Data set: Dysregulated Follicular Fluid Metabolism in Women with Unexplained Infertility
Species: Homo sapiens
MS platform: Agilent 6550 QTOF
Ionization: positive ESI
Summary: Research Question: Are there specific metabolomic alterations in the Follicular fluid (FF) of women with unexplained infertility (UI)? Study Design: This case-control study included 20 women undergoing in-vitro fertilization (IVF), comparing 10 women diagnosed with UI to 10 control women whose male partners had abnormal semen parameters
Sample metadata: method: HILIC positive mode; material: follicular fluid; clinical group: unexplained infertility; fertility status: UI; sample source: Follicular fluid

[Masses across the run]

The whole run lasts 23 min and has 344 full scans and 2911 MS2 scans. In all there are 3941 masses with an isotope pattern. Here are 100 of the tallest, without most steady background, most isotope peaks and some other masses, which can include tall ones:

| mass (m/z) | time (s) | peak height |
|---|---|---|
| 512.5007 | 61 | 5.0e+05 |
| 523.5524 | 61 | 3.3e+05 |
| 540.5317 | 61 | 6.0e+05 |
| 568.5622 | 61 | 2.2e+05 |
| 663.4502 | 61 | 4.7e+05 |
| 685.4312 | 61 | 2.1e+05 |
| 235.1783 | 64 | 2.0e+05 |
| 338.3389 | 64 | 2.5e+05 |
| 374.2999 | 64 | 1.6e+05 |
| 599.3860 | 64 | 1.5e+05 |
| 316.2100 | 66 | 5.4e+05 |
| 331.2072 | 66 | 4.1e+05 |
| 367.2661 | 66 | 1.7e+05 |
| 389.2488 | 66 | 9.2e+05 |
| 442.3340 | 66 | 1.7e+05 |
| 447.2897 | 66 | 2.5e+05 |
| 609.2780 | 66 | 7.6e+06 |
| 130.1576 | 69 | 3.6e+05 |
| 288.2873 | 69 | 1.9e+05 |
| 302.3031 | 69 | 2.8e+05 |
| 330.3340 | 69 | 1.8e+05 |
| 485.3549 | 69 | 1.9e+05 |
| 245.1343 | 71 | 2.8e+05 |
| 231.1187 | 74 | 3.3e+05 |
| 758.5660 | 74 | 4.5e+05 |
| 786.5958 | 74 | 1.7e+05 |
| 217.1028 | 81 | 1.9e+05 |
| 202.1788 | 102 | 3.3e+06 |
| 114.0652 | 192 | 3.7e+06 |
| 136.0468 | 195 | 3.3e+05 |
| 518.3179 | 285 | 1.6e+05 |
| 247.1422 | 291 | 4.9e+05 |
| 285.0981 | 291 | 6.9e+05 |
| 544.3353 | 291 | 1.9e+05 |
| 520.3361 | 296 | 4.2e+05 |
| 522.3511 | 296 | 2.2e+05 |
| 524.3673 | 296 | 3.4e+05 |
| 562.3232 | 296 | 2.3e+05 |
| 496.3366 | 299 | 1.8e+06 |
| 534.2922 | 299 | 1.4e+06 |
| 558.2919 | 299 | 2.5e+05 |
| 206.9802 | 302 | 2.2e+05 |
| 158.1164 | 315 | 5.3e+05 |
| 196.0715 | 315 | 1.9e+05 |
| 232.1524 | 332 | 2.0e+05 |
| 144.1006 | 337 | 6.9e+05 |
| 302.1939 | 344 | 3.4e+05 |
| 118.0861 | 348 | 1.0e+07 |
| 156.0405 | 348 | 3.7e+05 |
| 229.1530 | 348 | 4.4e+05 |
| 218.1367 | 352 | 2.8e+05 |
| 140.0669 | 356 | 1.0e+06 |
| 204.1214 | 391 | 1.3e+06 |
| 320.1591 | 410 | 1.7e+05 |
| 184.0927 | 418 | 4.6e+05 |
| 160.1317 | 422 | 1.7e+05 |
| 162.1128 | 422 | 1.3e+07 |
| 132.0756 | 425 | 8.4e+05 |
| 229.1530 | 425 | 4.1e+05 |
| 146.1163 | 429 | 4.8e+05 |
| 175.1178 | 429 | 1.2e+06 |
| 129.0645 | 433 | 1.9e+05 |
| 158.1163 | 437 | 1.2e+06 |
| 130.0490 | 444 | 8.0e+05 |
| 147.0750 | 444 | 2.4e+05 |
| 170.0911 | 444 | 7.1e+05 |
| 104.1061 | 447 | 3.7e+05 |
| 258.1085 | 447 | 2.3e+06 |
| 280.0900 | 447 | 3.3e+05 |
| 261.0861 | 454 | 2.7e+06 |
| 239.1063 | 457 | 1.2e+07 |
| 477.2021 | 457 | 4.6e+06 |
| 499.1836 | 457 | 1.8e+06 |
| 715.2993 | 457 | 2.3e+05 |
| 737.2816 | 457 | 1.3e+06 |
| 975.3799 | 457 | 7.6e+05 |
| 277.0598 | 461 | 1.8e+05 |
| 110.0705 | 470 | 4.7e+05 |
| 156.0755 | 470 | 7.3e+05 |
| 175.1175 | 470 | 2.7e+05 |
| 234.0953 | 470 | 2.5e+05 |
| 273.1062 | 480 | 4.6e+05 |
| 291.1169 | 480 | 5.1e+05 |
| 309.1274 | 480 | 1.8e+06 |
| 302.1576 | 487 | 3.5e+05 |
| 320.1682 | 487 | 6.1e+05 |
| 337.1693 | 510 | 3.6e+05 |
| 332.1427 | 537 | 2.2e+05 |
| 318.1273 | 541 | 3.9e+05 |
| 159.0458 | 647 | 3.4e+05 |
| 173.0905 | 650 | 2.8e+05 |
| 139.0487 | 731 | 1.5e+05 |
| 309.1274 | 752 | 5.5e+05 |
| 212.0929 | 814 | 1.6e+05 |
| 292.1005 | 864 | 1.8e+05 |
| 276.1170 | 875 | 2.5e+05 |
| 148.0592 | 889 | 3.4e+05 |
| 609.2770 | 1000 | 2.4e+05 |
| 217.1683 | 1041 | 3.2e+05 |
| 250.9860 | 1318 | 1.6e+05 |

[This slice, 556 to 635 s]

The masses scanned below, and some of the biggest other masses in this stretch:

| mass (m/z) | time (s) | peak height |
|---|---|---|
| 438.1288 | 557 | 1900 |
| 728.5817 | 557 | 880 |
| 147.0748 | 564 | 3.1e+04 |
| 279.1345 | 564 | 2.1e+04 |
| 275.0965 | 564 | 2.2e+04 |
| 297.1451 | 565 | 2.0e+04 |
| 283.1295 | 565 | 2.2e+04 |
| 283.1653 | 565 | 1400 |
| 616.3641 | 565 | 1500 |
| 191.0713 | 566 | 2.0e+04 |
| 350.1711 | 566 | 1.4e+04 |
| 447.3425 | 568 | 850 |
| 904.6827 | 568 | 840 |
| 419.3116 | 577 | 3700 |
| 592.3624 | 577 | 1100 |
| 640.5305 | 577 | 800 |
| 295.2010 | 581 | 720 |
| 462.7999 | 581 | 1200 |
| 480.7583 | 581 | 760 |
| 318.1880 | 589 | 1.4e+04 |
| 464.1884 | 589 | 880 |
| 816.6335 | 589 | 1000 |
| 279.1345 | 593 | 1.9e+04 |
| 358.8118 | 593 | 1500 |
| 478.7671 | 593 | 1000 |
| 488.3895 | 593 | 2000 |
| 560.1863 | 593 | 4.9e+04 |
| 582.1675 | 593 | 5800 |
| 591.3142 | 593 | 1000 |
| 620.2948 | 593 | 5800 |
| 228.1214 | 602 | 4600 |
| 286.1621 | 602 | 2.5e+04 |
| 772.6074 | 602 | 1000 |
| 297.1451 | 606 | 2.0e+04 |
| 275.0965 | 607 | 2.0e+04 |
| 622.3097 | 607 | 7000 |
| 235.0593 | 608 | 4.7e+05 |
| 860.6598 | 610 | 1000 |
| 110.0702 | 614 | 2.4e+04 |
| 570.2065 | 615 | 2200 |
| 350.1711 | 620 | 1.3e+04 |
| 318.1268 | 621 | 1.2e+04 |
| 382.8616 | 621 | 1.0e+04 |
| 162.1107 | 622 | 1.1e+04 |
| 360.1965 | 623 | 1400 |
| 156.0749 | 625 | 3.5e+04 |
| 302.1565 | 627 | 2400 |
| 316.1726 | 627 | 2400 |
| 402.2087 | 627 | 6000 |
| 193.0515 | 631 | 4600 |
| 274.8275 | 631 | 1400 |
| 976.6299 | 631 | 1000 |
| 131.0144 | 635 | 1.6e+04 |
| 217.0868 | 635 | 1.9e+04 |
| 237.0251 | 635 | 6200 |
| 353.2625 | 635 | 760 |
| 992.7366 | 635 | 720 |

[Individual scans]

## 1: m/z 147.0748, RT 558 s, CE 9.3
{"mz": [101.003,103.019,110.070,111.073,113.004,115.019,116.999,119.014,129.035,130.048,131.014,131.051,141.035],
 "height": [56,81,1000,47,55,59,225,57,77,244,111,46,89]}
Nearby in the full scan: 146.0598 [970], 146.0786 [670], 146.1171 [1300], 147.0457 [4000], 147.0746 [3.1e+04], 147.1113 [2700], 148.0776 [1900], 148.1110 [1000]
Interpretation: Ion formula probably C5H11N2O3+. This ion alone may not settle the call. Much of the strong signal is not assigned to this ion.

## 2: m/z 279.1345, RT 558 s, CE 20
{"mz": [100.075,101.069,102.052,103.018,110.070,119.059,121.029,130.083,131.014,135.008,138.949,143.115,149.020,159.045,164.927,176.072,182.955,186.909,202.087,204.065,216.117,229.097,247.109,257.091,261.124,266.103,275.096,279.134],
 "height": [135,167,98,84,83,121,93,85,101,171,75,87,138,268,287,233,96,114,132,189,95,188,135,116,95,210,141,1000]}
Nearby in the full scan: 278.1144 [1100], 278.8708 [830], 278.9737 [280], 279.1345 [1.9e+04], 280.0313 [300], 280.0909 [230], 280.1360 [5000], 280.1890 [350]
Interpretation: Precursor loses H2O to 261.124, CH4O to 247.109. Low-mass fragments fit 119.059 C7H7N2+, 110.070 C5H8N3+, 101.069 C4H9N2O+.

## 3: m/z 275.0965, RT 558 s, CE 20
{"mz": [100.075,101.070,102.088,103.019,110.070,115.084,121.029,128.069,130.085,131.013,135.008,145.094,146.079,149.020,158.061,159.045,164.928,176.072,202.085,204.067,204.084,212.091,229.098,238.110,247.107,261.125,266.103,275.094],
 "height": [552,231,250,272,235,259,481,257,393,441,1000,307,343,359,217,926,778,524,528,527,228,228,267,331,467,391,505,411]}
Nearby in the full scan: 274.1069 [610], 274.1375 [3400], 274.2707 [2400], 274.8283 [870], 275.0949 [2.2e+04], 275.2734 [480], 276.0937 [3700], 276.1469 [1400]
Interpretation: Low-mass fragments fit 101.070 C4H9N2O+.

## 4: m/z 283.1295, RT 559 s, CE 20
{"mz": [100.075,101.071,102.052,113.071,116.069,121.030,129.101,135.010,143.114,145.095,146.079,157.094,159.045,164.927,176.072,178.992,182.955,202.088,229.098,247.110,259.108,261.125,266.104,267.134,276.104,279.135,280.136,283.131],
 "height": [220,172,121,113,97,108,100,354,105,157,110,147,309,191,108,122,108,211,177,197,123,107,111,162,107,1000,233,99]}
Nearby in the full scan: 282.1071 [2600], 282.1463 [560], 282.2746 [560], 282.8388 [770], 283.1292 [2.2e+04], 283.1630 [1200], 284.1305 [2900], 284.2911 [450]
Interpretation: Likely metal adduct ion.

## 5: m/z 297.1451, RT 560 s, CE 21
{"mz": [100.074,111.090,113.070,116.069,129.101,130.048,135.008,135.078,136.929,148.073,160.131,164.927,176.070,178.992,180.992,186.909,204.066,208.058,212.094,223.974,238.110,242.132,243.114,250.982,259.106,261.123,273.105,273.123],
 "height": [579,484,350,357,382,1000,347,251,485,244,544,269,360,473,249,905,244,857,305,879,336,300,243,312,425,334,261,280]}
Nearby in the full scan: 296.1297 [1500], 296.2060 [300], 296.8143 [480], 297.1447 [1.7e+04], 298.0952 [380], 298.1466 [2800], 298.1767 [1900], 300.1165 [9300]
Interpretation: Precursor loses 2 H2O to 261.123, 3 H2O to 243.114. Low-mass fragments fit 116.069 C5H10NO2+, 113.070 C5H9N2O+, 111.090 C6H11N2+.

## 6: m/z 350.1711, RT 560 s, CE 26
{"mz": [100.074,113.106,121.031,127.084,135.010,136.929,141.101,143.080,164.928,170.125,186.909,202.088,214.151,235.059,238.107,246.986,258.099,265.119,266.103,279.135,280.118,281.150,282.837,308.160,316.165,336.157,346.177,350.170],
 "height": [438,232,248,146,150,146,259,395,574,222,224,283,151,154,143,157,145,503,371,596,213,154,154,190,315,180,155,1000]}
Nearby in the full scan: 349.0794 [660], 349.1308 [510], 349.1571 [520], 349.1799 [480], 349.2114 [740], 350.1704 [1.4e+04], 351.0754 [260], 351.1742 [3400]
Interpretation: Precursor loses C2H2O to 308.160. Low-mass fragments fit 143.080 C6H11N2O2+, 113.106 C6H13N2+.

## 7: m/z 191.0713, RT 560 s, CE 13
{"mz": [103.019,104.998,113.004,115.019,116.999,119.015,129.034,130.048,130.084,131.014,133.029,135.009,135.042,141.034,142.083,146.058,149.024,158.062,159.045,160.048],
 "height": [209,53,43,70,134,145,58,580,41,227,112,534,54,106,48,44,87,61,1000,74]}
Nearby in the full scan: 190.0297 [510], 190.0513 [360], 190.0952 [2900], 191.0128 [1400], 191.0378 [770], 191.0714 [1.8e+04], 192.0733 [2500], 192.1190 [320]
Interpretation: Likely iron adduct ion: FeC7H19O2+.

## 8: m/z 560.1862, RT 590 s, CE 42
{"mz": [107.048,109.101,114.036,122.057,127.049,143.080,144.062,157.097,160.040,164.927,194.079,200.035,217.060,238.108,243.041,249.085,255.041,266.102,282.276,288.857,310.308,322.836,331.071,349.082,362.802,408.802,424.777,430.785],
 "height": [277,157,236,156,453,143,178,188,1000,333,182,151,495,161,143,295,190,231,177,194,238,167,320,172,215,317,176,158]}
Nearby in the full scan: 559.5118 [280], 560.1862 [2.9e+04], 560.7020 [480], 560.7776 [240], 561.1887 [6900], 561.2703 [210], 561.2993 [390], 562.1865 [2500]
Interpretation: Low-mass fragments fit 143.080 C6H11N2O2+, 127.049 C5H7N2O2+, 109.101 C8H13+.

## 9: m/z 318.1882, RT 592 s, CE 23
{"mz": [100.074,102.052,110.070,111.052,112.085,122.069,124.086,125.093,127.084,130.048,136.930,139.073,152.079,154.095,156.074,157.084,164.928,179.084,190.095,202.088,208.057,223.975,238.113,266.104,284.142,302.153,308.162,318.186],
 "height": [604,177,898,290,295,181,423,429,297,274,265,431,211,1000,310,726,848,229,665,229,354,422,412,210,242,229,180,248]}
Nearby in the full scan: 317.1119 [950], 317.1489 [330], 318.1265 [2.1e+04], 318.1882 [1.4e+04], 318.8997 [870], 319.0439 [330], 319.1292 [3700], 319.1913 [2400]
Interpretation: Low-mass fragments fit 154.095 C7H12N3O+, 130.048 C5H8NO3+, 112.085 C5H10N3+, 110.070 C5H8N3+. The spectrum may be mixed.

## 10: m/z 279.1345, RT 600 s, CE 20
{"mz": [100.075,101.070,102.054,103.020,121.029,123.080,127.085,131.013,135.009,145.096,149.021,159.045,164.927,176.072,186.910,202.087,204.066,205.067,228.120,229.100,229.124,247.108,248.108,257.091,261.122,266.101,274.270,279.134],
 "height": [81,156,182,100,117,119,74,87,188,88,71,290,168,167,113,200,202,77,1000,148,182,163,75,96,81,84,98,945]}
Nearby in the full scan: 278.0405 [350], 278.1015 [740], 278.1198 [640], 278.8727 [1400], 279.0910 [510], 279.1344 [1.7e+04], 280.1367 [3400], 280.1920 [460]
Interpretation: Precursor loses CH4O to 247.108. Low-mass fragments fit 145.096 C6H13N2O2+, 123.080 C8H11O+, 102.054 C4H8NO2+, 101.070 C4H9N2O+, 100.075 C5H10NO+.

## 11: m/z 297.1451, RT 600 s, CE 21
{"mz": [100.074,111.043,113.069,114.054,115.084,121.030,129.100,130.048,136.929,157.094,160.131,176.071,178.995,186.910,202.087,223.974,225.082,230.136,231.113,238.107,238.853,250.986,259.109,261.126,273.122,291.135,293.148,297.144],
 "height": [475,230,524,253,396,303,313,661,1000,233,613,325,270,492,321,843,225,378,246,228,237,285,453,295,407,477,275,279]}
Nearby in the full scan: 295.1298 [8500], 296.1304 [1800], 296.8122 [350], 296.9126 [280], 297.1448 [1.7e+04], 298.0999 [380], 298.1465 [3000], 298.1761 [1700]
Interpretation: Low-mass fragments fit 114.054 C5H8NO2+, 111.043 C6H7O2+.

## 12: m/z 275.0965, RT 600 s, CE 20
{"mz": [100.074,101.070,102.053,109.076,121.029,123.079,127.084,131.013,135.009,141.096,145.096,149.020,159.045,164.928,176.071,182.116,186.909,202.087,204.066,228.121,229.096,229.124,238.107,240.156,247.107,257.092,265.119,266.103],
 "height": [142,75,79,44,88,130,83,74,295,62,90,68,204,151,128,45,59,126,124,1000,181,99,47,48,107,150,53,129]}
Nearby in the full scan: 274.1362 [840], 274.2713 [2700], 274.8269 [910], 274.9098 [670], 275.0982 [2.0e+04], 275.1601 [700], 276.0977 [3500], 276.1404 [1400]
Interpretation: Low-mass fragments fit 145.096 C6H13N2O2+, 102.053 C4H8NO2+, 101.070 C4H9N2O+.

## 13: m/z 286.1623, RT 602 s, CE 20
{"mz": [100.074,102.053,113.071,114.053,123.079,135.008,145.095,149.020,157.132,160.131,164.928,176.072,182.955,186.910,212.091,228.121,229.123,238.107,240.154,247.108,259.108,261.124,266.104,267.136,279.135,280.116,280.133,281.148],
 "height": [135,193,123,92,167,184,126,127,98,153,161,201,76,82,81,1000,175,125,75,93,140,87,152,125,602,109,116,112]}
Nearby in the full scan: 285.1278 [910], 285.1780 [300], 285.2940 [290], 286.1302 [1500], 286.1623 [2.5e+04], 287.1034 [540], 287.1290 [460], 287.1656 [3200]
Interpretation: Ion formula probably C14H24NO5+. Much of the strong signal is not assigned to this ion.

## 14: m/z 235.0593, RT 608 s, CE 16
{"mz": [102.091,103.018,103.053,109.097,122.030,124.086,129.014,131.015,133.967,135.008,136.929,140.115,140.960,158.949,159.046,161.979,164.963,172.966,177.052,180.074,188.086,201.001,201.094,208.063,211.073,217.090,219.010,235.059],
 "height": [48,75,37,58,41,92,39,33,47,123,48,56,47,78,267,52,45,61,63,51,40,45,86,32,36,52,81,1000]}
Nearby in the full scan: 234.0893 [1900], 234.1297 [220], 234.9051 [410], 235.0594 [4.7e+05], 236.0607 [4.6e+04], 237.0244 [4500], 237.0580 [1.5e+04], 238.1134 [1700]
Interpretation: Precursor loses C5H8O4 to 103.018. Low-mass fragments fit 124.086 C6H10N3+, 103.053 C8H7+.

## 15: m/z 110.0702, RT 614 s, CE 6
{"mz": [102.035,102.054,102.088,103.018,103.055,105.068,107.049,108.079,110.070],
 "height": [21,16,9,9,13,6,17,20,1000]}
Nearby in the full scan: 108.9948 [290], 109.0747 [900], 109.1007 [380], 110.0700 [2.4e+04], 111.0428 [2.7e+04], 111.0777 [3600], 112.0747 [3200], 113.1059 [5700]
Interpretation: Ion formula C5H8N3+; adduct and structure open. May be an in-source fragment.

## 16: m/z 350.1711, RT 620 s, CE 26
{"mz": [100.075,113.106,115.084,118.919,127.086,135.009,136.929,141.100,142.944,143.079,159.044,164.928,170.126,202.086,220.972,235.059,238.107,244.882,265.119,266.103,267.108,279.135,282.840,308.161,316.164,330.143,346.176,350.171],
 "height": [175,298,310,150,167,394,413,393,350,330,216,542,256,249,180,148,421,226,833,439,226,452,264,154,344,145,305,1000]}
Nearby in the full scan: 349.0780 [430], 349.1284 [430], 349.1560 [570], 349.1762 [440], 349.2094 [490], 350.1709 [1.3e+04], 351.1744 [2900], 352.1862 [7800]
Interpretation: Precursor loses C2H2O to 308.161. Low-mass fragments fit 127.086 C6H11N2O+, 113.106 C6H13N2+.

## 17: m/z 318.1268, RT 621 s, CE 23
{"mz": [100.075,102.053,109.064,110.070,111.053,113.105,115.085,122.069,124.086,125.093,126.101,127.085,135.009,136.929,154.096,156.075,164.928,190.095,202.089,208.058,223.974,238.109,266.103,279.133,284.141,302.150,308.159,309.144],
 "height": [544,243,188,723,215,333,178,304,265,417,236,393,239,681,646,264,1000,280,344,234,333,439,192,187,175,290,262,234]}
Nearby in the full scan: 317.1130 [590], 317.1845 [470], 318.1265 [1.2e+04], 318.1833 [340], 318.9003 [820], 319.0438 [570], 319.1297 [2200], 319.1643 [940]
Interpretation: Precursor loses C6H10O5 to 156.075. Low-mass fragments fit 156.075 C6H10N3O2+, 154.096 C7H12N3O+, 126.101 C6H12N3+, 124.086 C6H10N3+, 113.105 C6H13N2+, 110.070 C5H8N3+, 102.053 C4H8NO2+.

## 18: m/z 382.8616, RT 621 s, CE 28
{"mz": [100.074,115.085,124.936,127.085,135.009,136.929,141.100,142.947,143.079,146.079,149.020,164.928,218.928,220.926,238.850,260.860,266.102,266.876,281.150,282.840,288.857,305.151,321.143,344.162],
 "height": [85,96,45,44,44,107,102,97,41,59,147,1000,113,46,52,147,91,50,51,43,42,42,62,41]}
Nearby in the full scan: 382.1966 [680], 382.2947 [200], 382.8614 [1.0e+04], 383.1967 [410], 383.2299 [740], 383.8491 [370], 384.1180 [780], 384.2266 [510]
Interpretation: Low-mass fragments fit 146.079 C6H12NO3+, 115.085 C5H11N2O+.

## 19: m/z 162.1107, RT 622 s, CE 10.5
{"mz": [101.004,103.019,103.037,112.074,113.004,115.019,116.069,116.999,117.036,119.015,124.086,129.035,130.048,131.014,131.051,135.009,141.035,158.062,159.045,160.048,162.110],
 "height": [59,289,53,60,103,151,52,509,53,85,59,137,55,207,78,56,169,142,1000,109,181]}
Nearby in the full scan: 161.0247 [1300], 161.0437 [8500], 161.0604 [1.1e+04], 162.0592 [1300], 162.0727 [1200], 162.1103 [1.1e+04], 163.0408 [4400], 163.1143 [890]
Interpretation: Low-mass fragments fit 116.069 C5H10NO2+.

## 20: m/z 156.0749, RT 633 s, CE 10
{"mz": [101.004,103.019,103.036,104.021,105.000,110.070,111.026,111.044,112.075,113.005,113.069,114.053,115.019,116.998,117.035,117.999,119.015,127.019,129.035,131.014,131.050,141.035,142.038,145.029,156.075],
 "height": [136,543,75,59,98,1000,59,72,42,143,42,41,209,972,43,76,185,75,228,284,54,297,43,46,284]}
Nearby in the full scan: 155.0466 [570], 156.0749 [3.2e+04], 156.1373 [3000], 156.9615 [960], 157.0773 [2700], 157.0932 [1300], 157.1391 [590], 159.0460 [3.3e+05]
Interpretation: Likely histidine, NC(Cc1c[nH]cn1)C(=O)O (C6H9N3O2, [M+H]+). Much of the strong signal is not assigned to this ion.

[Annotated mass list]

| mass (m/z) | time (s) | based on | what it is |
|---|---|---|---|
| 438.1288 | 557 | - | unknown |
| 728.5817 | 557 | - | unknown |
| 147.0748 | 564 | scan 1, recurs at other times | tentatively C5H11N2O3+ (the spectrum may be mixed) (perhaps background, or a peak's tail) |
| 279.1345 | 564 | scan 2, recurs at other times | unknown (perhaps background, or a peak's tail) |
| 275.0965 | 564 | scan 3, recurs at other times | unknown (perhaps background, or a peak's tail) |
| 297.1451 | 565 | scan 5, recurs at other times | unknown (perhaps background, or a peak's tail) |
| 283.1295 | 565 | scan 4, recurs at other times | probably a metal adduct ion (perhaps background, or a peak's tail) |
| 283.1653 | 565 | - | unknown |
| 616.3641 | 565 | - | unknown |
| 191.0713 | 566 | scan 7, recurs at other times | probably an iron adduct ion (perhaps background, or a peak's tail) |
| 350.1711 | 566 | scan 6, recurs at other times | unknown (perhaps background, or a peak's tail) |
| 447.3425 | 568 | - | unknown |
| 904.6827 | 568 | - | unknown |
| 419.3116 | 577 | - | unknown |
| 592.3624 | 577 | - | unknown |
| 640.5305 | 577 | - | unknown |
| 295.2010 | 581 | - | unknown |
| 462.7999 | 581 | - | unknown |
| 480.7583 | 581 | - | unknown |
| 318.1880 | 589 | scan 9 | unknown |
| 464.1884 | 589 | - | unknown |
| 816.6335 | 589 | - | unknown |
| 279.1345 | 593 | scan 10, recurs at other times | unknown (perhaps background, or a peak's tail) |
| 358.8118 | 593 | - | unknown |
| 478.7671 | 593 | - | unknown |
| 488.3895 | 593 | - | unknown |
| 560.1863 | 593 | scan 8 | unknown |
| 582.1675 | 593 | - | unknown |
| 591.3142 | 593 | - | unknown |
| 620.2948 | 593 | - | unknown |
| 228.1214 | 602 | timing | probably an in-source fragment of the molecule that gives 286.1621 (tentatively C14H24NO5+) |
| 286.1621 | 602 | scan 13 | tentatively C14H24NO5+ (the spectrum may be mixed) |
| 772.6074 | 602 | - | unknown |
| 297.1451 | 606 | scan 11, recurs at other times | unknown (perhaps background, or a peak's tail) |
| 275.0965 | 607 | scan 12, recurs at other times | unknown (perhaps background, or a peak's tail) |
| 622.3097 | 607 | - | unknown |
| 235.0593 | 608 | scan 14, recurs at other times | unknown (perhaps background, or a peak's tail) |
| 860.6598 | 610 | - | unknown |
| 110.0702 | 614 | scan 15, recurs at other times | probably C5H8N3+ (perhaps background, or a peak's tail) |
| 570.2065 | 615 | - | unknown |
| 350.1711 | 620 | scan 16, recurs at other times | unknown (perhaps background, or a peak's tail) |
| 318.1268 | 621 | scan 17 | unknown |
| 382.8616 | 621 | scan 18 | unknown |
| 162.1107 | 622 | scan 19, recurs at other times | unknown (perhaps background, or a peak's tail) |
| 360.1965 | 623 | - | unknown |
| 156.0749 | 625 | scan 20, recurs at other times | likely histidine, C6H9N3O2 [M+H]+ (the spectrum may be mixed) (perhaps background, or a peak's tail) |
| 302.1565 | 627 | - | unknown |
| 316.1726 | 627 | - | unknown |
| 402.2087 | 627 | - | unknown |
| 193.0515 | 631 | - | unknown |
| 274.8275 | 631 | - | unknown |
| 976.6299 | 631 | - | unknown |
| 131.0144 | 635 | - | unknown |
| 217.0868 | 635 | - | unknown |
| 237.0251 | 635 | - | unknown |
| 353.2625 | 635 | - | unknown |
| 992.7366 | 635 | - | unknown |